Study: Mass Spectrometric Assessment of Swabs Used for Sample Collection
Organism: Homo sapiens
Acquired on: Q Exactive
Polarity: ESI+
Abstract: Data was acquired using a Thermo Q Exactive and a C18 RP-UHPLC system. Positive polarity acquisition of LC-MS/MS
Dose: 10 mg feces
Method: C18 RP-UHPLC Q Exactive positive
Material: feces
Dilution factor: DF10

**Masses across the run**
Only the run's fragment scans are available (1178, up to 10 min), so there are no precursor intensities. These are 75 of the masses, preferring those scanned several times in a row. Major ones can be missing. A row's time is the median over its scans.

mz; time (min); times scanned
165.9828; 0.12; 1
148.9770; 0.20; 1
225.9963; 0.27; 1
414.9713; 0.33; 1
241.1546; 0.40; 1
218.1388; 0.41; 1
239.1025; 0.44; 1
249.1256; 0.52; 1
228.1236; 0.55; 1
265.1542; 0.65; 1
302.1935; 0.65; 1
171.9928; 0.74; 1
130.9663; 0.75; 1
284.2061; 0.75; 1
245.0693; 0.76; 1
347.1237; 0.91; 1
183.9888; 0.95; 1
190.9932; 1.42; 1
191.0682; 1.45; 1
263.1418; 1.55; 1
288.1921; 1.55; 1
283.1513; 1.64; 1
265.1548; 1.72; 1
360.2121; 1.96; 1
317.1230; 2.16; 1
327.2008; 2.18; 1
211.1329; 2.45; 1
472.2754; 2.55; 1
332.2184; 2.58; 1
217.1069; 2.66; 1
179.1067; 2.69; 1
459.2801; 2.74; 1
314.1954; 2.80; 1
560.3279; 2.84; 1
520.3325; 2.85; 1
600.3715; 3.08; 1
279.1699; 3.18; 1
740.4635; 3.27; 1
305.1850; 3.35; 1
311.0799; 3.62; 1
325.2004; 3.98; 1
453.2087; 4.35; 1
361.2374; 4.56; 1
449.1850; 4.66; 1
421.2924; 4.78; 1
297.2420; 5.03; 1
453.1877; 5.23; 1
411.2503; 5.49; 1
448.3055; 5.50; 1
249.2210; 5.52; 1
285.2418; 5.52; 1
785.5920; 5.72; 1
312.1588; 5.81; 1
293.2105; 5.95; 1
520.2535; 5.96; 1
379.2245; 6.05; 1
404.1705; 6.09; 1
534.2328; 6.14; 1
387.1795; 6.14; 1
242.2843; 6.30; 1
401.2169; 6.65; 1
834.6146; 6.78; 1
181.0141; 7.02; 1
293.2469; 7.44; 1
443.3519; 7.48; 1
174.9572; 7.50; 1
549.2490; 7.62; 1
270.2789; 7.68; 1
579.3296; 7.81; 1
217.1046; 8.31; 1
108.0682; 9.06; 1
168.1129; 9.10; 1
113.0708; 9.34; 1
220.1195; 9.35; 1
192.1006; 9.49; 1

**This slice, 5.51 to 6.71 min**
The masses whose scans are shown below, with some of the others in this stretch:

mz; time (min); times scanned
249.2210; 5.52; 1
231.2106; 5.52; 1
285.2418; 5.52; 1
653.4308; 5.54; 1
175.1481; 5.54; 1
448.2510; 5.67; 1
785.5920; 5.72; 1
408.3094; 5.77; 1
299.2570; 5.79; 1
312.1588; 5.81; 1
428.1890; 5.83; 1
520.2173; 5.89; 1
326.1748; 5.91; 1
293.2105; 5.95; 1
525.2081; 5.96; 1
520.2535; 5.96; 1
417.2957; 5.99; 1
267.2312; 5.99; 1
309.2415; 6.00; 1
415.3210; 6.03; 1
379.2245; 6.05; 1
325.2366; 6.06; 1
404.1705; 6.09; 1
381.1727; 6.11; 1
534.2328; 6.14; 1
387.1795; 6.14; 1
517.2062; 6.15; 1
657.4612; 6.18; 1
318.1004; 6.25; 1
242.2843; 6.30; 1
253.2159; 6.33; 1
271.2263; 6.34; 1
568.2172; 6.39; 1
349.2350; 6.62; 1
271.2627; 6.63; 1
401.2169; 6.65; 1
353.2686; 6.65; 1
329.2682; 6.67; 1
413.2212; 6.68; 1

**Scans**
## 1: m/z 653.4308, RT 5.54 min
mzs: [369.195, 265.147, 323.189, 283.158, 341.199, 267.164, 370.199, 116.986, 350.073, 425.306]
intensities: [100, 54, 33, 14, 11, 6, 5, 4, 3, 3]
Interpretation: Ranked ion formulas (unconfirmed): C34H61N4O6S+, score 0.18. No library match.

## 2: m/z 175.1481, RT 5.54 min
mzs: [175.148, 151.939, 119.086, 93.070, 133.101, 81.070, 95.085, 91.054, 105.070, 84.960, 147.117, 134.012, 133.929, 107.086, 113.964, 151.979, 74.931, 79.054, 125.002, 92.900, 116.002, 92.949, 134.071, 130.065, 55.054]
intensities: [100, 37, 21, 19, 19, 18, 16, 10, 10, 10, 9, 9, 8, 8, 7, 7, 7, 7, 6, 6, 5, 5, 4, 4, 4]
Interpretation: Ion formula probably C13H19+.
Assigned peaks:
  55.054 C4H7+
  79.054 C6H7+ (loss of C7H12)
  81.070 C6H9+ (loss of C7H10)
  91.054 C7H7+ (loss of C6H12)
  93.070 C7H9+ (loss of C6H10)
  95.085 C7H11+ (loss of C6H8)
  105.070 C8H9+ (loss of C5H10)
  107.086 C8H11+ (loss of C5H8)
  119.086 C9H11+ (loss of C4H8)
  133.101 C10H13+ (loss of C3H6)
  147.117 C11H15+ (loss of C2H4)
  175.148 C13H19+ (precursor)

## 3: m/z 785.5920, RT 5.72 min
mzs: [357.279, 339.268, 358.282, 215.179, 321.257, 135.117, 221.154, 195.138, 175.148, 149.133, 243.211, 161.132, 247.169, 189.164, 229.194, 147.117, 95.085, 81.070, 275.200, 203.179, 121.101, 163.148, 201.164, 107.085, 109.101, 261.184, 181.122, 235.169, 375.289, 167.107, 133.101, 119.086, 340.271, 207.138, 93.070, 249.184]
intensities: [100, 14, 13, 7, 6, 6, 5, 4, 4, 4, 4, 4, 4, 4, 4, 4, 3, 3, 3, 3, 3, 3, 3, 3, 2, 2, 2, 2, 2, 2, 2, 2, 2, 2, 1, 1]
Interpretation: Composition C48H81O8+; not identified further. Likely class: Steroids and steroid derivatives.
Assigned peaks:
  135.117 C10H15+
  149.133 C11H17+
  175.148 C13H19+
  195.138 C12H19O2+
  215.179 C16H23+
  221.154 C14H21O2+
  321.257 C24H33+
  339.268 C24H35O+
  357.279 C24H37O2+

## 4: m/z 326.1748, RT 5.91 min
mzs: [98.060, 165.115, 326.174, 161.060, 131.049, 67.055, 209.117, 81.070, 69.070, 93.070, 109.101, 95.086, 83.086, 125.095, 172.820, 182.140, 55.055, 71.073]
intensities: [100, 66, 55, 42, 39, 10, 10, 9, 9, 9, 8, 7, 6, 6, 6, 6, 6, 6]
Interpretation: Composition C20H24NO3+; not identified further. Likely class: Benzodioxoles.
Assigned peaks:
  55.055 C4H7+
  67.055 C5H7+
  69.070 C5H9+
  81.070 C6H9+
  83.086 C6H11+
  93.070 C7H9+
  95.086 C7H11+
  98.060 C5H8NO+
  109.101 C8H13+
  125.095 C8H13O+
  131.049 C9H7O+
  161.060 C10H9O2+
  165.115 C10H15NO+•
  209.117 C12H17O3+
  326.174 C20H24NO3+ (precursor)

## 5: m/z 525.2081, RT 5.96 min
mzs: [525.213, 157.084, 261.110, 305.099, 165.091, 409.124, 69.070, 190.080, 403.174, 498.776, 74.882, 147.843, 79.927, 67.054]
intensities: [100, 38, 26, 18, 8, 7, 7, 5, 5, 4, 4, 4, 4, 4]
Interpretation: Likely formula C27H34O9 ([M+Na]+, ion C27H34NaO9+).
Assigned peaks:
  67.054 C5H7+
  69.070 C5H9+
  157.084 C6H14NaO3+
  165.091 C10H13O2+
  261.110 C13H18NaO4+
  305.099 C14H18NaO6+
  525.213 C27H34NaO9+ (precursor)

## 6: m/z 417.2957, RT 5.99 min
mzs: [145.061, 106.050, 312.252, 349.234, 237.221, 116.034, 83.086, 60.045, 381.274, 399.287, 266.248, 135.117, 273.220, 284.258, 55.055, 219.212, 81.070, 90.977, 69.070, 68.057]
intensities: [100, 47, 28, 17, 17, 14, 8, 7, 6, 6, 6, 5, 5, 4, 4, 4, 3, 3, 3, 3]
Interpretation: Likely formula C21H40N2O6 ([M+H]+, ion C21H41N2O6+). Likely class: Carboxylic acids and derivatives.
Assigned peaks:
  60.045 C2H6NO+
  83.086 C6H11+
  106.050 C3H8NO3+
  116.034 C4H6NO3+
  135.117 C10H15+
  145.061 C5H9N2O3+
  237.221 C16H29O+
  266.248 C17H32NO+
  284.258 C17H34NO2+
  312.252 C18H34NO3+
  349.234 C16H33N2O6+ (loss of C5H8)
  381.274 C21H37N2O4+ (loss of 2 H2O)
  399.287 C21H39N2O5+ (loss of H2O)
Ranked candidates for C21H40N2O6 [M+H]+:
  15% CCCCCCCCCCCCCC(O)CC(=O)NCC(=O)NC(CO)C(=O)O (in silico)
  6% CC(C)CCCCCCCCCCC(O)CC(=O)NCC(=O)NC(CO)C(=O)O (in silico)
  79% other

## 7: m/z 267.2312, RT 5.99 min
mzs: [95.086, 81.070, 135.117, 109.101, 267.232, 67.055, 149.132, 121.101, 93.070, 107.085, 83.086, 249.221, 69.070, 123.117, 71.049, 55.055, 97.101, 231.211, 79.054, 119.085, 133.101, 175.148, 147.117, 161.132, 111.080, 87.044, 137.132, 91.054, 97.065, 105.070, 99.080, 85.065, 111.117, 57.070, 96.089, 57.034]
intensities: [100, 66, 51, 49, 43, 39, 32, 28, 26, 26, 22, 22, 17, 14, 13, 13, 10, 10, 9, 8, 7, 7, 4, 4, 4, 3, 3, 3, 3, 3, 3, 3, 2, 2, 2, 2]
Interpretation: Composition C17H31O2+; not identified further.
Assigned peaks:
  55.055 C4H7+
  67.055 C5H7+
  69.070 C5H9+
  71.049 C4H7O+
  79.054 C6H7+
  81.070 C6H9+
  83.086 C6H11+
  93.070 C7H9+
  95.086 C7H11+
  97.101 C7H13+
  107.085 C8H11+
  109.101 C8H13+
  119.085 C9H11+
  121.101 C9H13+
  123.117 C9H15+
  133.101 C10H13+
  135.117 C10H15+
  149.132 C11H17+
  231.211 C17H27+ (loss of 2 H2O)
  249.221 C17H29O+ (loss of H2O)
  267.232 C17H31O2+ (precursor)

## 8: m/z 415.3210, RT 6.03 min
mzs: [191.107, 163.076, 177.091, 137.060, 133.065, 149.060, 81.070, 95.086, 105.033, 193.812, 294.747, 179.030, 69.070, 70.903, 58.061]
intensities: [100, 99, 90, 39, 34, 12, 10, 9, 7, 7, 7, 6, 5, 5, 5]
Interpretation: Composition C27H43O3+; not identified further. Likely class: Prenol lipids.
Assigned peaks:
  69.070 C5H9+
  81.070 C6H9+
  95.086 C7H11+
  105.033 C7H5O+
  133.065 C9H9O+
  137.060 C8H9O2+
  149.060 C9H9O2+
  163.076 C10H11O2+
  177.091 C11H13O2+
  191.107 C12H15O2+
Ranked candidates:
  24% Cc1cc(O)cc2c1OC(C)(CCCC(C)CCCC(C)CCCC(C)C(=O)O)CC2 as [M+H-H2O]+
  4% CC(C)=CCC(=O)C(C)CCCC(C)CCCC1(C)CCc2cc(O)cc(C)c2O1 as [M+H]+ (in silico)
  72% other

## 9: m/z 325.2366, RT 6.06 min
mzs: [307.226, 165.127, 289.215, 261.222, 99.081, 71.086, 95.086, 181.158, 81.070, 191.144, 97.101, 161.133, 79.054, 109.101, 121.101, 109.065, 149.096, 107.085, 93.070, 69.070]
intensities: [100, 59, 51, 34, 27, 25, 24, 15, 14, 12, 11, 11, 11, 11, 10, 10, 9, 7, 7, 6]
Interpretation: Likely formula C19H32O4 ([M+H]+, ion C19H33O4+).
Assigned peaks:
  69.070 C5H9+
  71.086 C5H11+
  79.054 C6H7+
  81.070 C6H9+
  93.070 C7H9+
  95.086 C7H11+
  97.101 C7H13+
  99.081 C6H11O+
  107.085 C8H11+
  109.065 C7H9O+
  109.101 C8H13+
  121.101 C9H13+
  149.096 C10H13O+
  161.133 C12H17+
  165.127 C11H17O+
  181.158 C12H21O+
  191.144 C13H19O+
  261.222 C18H29O+ (loss of CH2O2 + H2O)
  307.226 C19H31O3+ (loss of H2O)

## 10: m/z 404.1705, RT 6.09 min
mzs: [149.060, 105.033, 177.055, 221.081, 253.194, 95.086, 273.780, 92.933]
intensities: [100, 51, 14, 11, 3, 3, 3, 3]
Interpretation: Composition C21H26NO7+; not identified further.
Assigned peaks:
  105.033 C7H5O+
  149.060 C9H9O2+
  177.055 C10H9O3+
  221.081 C12H13O4+

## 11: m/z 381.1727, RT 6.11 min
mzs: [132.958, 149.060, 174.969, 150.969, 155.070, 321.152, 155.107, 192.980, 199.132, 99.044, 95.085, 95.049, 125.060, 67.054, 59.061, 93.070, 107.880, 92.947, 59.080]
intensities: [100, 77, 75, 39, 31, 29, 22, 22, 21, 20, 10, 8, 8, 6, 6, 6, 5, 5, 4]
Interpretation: Neutral losses: C2H4O2 to 321.152. Small ions: 155.107 C9H15O2+, 155.070 C8H11O3+, 125.060 C7H9O2+, 99.044 C5H7O2+, 95.085 C7H11+, 95.049 C6H7O+, 93.070 C7H9+, 67.054 C5H7+, 59.061 C2H7N2+. No formula scored well. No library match.

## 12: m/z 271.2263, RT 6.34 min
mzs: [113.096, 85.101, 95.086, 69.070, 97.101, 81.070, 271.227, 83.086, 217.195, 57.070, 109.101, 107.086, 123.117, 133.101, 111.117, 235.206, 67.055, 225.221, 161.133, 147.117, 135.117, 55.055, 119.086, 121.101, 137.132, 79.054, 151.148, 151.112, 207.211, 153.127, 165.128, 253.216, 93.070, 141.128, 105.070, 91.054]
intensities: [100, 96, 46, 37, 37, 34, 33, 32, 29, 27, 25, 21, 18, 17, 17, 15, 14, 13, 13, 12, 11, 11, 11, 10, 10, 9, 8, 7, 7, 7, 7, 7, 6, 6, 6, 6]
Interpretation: Likely formula C16H30O3 ([M+H]+, ion C16H31O3+).
Assigned peaks:
  55.055 C4H7+
  57.070 C4H9+
  67.055 C5H7+
  69.070 C5H9+
  79.054 C6H7+
  81.070 C6H9+
  83.086 C6H11+
  85.101 C6H13+
  91.054 C7H7+
  93.070 C7H9+
  95.086 C7H11+
  97.101 C7H13+
  105.070 C8H9+
  107.086 C8H11+
  109.101 C8H13+
  111.117 C8H15+
  113.096 C7H13O+
  119.086 C9H11+
  121.101 C9H13+
  123.117 C9H15+
  133.101 C10H13+
  135.117 C10H15+
  137.132 C10H17+
  141.128 C9H17O+
  147.117 C11H15+
  151.148 C11H19+
  153.127 C10H17O+
  207.211 C15H27+ (loss of CH2O2 + H2O)
  217.195 C16H25+ (loss of 3 H2O)
  225.221 C15H29O+ (loss of CH2O2)
  235.206 C16H27O+ (loss of 2 H2O)
  253.216 C16H29O2+ (loss of H2O)
  271.227 C16H31O3+ (precursor)

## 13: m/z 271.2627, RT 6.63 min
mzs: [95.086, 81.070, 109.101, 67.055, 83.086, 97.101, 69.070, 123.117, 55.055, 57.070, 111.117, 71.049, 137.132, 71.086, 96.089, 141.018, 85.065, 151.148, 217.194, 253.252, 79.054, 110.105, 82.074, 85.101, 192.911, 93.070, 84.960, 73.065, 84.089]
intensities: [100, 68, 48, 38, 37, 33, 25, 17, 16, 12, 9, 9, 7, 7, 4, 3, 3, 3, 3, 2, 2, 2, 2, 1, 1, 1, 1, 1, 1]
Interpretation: Likely formula C17H34O2 ([M+H]+, ion C17H35O2+). Likely class: Fatty Acyls.
Assigned peaks:
  55.055 C4H7+
  57.070 C4H9+
  67.055 C5H7+
  69.070 C5H9+
  71.049 C4H7O+
  71.086 C5H11+
  81.070 C6H9+
  83.086 C6H11+
  95.086 C7H11+
  97.101 C7H13+
  109.101 C8H13+
  111.117 C8H15+
  123.117 C9H15+
  137.132 C10H17+

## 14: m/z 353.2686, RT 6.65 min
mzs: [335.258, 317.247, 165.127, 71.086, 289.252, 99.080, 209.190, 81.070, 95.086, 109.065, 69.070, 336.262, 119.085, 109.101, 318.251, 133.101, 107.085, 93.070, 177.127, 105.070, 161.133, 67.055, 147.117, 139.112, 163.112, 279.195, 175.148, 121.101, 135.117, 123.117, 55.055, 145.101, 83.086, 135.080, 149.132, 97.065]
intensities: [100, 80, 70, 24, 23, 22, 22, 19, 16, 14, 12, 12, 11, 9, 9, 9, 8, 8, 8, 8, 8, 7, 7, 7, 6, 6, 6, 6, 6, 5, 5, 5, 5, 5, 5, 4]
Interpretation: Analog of FA 18:2;O; mass difference +56.0262, +C3H4O. Formula C21H36O4, [M+H]+. The scaffold is a hypothesis.
Assigned peaks:
  55.055 C4H7+
  67.055 C5H7+
  69.070 C5H9+
  71.086 C5H11+
  81.070 C6H9+
  83.086 C6H11+
  93.070 C7H9+
  95.086 C7H11+
  97.065 C6H9O+
  99.080 C6H11O+
  105.070 C8H9+
  107.085 C8H11+
  109.101 C8H13+
  119.085 C9H11+
  121.101 C9H13+
  123.117 C9H15+
  133.101 C10H13+
  135.080 C9H11O+
  135.117 C10H15+
  139.112 C9H15O+
  145.101 C11H13+
  147.117 C11H15+
  149.132 C11H17+
  161.133 C12H17+
  163.112 C11H15O+
  165.127 C11H17O+
  177.127 C12H17O+
  289.252 C20H33O+ (loss of CH2O2 + H2O)
  317.247 C21H33O2+ (loss of 2 H2O)
  335.258 C21H35O3+ (loss of H2O)

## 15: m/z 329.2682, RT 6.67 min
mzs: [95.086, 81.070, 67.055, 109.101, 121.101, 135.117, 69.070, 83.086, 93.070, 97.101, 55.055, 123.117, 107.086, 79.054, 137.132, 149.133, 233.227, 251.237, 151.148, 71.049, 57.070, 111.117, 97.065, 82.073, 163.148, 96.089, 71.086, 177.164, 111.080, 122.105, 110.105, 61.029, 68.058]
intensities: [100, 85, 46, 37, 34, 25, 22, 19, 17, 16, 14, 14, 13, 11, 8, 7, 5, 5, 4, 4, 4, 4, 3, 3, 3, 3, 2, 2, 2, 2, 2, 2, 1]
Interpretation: Likely formula C19H36O4 ([M+H]+, ion C19H37O4+). Likely class: Fatty Acyls.
Assigned peaks:
  55.055 C4H7+
  57.070 C4H9+
  67.055 C5H7+
  69.070 C5H9+
  71.049 C4H7O+
  79.054 C6H7+
  81.070 C6H9+
  83.086 C6H11+
  93.070 C7H9+
  95.086 C7H11+
  97.101 C7H13+
  107.086 C8H11+
  109.101 C8H13+
  111.117 C8H15+
  121.101 C9H13+
  123.117 C9H15+
  135.117 C10H15+
  137.132 C10H17+
  149.133 C11H17+
  151.148 C11H19+
  233.227 C17H29+
  251.237 C17H31O+ (loss of C2H6O3)

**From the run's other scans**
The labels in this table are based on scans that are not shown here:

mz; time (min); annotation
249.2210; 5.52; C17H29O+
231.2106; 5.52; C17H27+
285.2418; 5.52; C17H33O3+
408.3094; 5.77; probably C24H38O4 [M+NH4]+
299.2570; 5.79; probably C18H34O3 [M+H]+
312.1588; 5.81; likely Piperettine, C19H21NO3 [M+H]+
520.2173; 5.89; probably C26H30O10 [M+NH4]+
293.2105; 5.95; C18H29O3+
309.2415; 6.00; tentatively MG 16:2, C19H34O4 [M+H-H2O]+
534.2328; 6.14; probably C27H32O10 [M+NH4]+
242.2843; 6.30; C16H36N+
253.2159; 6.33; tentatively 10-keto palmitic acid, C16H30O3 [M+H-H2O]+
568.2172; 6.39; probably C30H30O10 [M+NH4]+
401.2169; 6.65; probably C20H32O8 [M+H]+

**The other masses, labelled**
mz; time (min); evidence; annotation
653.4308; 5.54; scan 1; unknown
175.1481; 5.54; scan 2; tentatively C13H19+
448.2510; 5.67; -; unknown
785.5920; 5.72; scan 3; C48H81O8+
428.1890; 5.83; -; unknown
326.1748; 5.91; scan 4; C20H24NO3+
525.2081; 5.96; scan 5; probably C27H34O9 [M+Na]+
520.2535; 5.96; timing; probably [M+NH4]+ of the molecule that gives 525.2081 (C27H34O9)
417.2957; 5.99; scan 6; probably C21H40N2O6 [M+H]+
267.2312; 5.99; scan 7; C17H31O2+
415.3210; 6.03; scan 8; C27H43O3+
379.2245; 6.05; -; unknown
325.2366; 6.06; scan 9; probably C19H32O4 [M+H]+
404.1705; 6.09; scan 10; C21H26NO7+
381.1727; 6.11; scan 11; unknown
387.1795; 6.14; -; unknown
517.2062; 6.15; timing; probably [M+H]+ of the molecule that gives 534.2328 (C27H32O10)
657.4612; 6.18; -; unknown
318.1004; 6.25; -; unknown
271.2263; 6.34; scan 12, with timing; probably [M+H]+ of the molecule that gives 253.2159 (tentatively 10-keto palmitic acid)
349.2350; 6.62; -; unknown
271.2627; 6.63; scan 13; probably C17H34O2 [M+H]+
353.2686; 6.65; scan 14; probably C21H36O4 [M+H]+
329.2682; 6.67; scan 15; probably C19H36O4 [M+H]+
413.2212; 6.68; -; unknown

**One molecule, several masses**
- At 5.96 min, 2 masses probably come from one molecule, C27H34O9: 525.2081 [M+Na]+ and 520.2535 [M+NH4]+.
- At 6.14 min, 2 masses probably come from one molecule, C27H32O10: 534.2328 [M+NH4]+ and 517.2062 [M+H]+.
- At 6.33 min, 2 masses probably come from one molecule, tentatively 10-keto palmitic acid (C16H30O3): 253.2159 [M+H-H2O]+ and 271.2263 [M+H]+.